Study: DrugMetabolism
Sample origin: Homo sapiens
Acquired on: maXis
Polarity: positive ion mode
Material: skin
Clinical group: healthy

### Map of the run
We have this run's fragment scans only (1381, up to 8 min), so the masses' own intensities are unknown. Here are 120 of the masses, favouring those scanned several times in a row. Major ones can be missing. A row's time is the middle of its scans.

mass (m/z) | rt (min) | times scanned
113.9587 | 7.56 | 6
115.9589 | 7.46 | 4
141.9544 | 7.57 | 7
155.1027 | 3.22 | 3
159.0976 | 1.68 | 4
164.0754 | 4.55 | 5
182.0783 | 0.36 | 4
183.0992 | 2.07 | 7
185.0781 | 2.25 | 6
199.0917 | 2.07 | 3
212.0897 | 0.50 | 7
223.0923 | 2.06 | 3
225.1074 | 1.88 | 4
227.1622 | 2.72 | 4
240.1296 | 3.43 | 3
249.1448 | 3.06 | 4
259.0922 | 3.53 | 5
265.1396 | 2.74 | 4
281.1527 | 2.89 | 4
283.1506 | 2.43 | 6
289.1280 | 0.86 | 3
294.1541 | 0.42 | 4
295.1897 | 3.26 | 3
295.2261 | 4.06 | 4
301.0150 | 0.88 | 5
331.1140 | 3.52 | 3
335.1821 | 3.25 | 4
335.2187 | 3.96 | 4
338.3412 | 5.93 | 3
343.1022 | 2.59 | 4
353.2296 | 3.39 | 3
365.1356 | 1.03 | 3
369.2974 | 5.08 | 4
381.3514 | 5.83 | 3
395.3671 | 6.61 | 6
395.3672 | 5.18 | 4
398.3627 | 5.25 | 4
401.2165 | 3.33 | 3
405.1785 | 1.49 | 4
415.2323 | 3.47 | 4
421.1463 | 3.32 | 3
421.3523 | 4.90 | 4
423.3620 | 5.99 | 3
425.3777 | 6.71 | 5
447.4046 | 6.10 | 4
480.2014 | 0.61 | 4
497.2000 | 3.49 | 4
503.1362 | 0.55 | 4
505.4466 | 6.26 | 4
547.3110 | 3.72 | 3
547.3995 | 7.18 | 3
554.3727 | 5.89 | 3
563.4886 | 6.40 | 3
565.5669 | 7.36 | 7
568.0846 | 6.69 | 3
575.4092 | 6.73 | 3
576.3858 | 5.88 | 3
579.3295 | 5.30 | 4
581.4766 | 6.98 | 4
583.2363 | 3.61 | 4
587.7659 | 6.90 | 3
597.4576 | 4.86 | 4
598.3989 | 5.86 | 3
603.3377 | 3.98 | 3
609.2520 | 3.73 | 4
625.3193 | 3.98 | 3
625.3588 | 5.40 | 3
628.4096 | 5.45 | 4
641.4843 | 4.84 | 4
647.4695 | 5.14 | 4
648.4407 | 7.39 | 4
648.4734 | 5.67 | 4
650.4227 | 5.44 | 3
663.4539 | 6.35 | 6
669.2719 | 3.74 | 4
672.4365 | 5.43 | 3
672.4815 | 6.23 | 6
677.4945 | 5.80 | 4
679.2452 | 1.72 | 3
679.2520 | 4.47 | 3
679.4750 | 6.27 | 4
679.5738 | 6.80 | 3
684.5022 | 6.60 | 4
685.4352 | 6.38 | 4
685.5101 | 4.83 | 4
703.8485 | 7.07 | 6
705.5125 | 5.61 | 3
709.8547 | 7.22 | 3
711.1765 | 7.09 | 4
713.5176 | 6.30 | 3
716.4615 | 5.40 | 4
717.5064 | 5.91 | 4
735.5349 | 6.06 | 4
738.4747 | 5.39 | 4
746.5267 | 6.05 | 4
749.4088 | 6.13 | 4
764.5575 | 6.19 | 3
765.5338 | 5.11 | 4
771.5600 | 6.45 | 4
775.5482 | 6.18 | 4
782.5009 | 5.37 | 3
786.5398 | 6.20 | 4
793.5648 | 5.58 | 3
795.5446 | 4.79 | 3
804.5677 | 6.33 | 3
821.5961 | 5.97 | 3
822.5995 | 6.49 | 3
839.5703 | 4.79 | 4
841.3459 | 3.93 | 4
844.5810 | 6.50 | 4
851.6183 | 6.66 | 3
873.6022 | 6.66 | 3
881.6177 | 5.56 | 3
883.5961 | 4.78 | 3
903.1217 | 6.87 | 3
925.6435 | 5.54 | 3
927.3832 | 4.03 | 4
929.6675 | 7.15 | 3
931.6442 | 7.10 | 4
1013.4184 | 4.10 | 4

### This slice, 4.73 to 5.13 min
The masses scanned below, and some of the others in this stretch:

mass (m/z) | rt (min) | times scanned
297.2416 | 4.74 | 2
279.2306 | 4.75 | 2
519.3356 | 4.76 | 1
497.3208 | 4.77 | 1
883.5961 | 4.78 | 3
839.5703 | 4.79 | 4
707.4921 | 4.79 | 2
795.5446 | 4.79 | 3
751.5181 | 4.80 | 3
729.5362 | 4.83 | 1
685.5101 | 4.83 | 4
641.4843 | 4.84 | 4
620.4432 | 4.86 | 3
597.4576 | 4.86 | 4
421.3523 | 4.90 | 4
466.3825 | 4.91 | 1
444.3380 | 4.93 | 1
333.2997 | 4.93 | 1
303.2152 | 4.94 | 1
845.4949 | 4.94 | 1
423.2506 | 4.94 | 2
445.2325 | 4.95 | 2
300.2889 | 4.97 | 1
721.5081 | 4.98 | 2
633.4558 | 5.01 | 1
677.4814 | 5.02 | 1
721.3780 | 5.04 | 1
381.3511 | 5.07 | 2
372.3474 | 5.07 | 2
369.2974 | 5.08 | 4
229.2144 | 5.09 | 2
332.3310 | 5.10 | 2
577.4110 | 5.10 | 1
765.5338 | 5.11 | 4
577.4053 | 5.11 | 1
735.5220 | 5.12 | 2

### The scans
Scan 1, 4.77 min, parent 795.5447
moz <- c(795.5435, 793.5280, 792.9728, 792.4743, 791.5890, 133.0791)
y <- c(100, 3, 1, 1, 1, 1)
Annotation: Tentative composition C39H80NaO14+. Another ion of the same compound would help confirm this.

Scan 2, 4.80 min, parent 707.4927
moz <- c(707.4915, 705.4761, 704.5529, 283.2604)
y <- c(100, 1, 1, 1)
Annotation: Composition C35H72NaO12+; not identified further. Another ion of the same compound would help confirm this.

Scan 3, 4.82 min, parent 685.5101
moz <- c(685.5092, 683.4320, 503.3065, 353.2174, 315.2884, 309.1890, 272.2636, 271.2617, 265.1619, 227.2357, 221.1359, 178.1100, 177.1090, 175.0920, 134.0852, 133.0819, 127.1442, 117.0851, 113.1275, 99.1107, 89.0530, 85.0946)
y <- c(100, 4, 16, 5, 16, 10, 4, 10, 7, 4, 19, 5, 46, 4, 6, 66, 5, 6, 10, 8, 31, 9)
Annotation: Tentative composition C35H73O12+. A better scan would help confirm this.

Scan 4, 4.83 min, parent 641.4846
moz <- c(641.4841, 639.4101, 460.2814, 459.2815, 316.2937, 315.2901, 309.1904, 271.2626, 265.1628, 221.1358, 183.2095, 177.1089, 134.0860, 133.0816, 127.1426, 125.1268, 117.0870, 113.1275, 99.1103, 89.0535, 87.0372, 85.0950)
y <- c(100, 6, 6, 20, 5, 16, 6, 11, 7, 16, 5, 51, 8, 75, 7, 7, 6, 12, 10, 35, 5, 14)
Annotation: Tentative composition C33H69O11+. A better scan would help confirm this. Much of the strong signal is not assigned to this ion.

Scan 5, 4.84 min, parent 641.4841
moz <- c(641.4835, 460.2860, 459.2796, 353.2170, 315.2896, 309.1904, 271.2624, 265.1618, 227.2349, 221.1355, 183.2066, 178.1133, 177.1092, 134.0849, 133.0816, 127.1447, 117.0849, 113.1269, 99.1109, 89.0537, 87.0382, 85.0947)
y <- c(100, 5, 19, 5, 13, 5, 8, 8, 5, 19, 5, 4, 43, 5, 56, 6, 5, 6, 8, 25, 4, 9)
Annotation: Tentative composition C33H69O11+. A better scan would help confirm this.

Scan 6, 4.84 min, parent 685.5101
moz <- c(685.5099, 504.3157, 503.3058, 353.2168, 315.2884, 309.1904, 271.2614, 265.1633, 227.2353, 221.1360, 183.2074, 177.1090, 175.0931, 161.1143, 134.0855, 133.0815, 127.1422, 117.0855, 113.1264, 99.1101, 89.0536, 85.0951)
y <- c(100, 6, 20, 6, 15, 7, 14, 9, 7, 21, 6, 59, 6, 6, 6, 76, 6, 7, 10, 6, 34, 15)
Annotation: Tentative composition C35H73O12+. A better scan would help confirm this. Much of the strong signal is not assigned to this ion.

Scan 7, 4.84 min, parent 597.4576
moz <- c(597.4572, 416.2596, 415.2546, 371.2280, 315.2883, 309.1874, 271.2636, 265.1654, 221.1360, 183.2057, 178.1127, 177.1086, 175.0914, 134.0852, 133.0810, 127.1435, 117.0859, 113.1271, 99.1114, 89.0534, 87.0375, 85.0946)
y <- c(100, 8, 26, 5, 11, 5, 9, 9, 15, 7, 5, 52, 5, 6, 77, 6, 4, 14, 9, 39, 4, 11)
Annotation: C31H65O10+; most likely C31H64O10 as [M+H]+. No structure assigned. Much of the strong signal is not assigned to this ion.

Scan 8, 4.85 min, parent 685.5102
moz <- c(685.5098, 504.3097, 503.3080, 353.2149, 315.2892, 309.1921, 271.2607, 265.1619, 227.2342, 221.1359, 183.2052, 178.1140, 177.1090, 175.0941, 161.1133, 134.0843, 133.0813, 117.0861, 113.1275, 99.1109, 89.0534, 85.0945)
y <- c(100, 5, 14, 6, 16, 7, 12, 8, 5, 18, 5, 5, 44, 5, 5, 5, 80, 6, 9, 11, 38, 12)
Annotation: Tentative composition C35H73O12+. A better scan would help confirm this. Much of the strong signal is not assigned to this ion.

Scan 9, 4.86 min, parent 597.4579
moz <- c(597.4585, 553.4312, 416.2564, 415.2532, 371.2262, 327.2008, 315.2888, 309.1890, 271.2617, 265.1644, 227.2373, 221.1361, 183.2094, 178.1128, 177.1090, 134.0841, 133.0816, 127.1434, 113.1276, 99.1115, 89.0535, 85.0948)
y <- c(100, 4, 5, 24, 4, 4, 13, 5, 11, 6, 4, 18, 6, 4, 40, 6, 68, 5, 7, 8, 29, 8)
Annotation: C31H65O10+; most likely C31H64O10 as [M+H]+. No structure assigned.

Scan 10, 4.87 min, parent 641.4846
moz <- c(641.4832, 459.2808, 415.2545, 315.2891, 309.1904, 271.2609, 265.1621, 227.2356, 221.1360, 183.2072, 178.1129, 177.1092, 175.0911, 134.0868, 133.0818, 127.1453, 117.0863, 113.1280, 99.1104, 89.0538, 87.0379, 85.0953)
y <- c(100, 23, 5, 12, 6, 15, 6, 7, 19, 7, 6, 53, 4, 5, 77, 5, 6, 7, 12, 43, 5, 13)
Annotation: Tentative composition C33H69O11+. A better scan would help confirm this. Much of the strong signal is not assigned to this ion.

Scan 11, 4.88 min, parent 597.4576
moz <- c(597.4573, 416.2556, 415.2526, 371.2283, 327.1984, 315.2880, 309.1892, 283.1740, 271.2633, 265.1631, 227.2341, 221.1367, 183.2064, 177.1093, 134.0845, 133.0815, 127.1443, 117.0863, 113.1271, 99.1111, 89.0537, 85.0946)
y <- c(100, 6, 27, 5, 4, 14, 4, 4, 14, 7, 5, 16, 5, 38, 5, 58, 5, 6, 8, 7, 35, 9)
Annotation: C31H65O10+; most likely C31H64O10 as [M+H]+. No structure assigned.

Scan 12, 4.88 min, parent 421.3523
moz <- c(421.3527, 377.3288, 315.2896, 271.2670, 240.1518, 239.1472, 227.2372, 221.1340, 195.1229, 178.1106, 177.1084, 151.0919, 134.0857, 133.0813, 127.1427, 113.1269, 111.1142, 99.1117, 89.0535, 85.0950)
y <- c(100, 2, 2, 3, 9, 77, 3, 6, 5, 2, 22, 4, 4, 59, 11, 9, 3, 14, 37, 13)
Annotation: Composition C23H49O6+; not identified further. A better scan would help confirm this.

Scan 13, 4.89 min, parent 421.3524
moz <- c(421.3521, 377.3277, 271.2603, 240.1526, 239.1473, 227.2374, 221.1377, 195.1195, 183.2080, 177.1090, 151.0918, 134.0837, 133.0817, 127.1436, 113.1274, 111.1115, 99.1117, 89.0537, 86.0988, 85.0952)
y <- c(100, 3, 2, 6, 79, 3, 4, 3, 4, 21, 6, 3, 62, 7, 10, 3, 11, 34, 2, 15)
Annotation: Composition C23H49O6+; not identified further. A better scan would help confirm this.

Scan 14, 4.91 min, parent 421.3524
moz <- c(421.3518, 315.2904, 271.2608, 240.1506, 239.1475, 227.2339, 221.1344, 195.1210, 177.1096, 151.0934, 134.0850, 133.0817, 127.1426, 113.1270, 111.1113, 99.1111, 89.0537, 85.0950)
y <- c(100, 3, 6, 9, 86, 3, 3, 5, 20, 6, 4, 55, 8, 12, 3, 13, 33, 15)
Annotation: Composition C23H49O6+; not identified further. A better scan would help confirm this.

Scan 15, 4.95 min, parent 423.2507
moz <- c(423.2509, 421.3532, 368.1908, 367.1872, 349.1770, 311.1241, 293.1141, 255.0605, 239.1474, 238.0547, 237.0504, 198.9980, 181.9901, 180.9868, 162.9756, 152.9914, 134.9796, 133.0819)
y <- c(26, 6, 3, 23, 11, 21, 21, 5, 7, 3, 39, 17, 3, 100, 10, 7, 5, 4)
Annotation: Composition C20H40O7P+; not identified further. (p = 0.93)

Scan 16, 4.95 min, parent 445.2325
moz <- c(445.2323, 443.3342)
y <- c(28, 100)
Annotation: Composition C20H39NaO7P+; not identified further. Another ion of the same compound would help confirm this. Much of the strong signal is not assigned to this ion.

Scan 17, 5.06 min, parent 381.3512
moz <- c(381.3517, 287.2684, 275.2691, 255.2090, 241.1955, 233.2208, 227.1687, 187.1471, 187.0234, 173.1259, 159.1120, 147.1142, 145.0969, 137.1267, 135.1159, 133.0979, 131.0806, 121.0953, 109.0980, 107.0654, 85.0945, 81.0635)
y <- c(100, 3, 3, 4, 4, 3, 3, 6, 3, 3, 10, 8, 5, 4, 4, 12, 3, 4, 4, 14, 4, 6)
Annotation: Tentative composition C28H45+.

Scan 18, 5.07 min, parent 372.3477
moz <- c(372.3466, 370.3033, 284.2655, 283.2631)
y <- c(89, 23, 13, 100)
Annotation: Tentatively 2-hexadecanoyloxyethyl-(2-hydroxyethyl)-dimethylazanium, CCCCCCCCCCCCCCCC(=O)OCC[N+](C)(C)CCO or a related isomer (C22H46NO3, [M]+). (p = 0.69)

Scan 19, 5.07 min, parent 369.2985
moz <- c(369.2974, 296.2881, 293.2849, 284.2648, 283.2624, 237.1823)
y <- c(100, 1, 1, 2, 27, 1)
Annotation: Tentative composition C22H41O4+. A better scan would help confirm this. (p = 0.69)

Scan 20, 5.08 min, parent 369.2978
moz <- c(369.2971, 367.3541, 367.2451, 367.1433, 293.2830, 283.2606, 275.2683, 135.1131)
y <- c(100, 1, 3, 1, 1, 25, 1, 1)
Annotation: Tentative composition C22H41O4+. A better scan would help confirm this. (p = 0.69)

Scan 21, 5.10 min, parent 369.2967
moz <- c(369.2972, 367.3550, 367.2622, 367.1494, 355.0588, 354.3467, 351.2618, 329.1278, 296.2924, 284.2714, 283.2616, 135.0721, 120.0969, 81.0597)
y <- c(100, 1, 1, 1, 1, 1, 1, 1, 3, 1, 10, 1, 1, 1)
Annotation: Tentative composition C22H41O4+. A better scan would help confirm this. (p = 0.73)

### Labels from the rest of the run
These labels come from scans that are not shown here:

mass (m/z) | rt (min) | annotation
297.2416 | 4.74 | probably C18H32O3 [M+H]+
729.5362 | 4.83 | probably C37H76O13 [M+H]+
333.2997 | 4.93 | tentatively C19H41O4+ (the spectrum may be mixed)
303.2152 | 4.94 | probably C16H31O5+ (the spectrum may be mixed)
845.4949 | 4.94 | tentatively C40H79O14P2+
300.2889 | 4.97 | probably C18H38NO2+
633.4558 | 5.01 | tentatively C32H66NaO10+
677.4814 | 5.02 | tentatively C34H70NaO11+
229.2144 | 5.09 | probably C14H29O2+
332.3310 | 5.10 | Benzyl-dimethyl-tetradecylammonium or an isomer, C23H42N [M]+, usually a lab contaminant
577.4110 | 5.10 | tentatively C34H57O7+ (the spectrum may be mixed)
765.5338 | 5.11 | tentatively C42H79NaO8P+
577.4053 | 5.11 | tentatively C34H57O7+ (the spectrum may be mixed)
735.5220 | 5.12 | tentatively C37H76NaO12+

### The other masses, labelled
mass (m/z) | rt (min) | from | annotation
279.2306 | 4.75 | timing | probably [M+H-H2O]+ of the molecule that gives 297.2416 (C18H32O3)
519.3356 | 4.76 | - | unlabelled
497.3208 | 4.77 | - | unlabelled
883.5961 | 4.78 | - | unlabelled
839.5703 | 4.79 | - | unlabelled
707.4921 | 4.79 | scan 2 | probably C35H72NaO12+
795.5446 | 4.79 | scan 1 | tentatively C39H80NaO14+
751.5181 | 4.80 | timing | probably [M+Na]+ of the molecule that gives 729.5362 (C37H76O13)
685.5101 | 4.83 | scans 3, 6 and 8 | tentatively C35H73O12+
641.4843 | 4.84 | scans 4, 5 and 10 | tentatively C33H69O11+ (the spectrum may be mixed)
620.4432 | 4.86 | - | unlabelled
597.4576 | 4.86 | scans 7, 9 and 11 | probably C31H64O10 [M+H]+ (the spectrum may be mixed)
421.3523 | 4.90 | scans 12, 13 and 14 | probably C23H49O6+
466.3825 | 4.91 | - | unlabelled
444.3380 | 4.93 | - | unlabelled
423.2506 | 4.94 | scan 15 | C20H40O7P+
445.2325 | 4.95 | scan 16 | probably C20H39NaO7P+ (the spectrum may be mixed)
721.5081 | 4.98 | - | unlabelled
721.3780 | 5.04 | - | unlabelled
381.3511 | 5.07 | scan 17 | tentatively C28H45+
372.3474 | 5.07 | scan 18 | tentatively 2-hexadecanoyloxyethyl-(2-hydroxyethyl)-dimethylazanium or an isomer, C22H46NO3 [M]+
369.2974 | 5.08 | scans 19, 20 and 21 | tentatively C22H41O4+

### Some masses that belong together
- At 4.74 min, 2 masses probably come from one molecule, C18H32O3: 297.2416 [M+H]+ and 279.2306 [M+H-H2O]+.
- At 4.83 min, 2 masses probably come from one molecule, C37H76O13: 729.5362 [M+H]+ and 751.5181 [M+Na]+.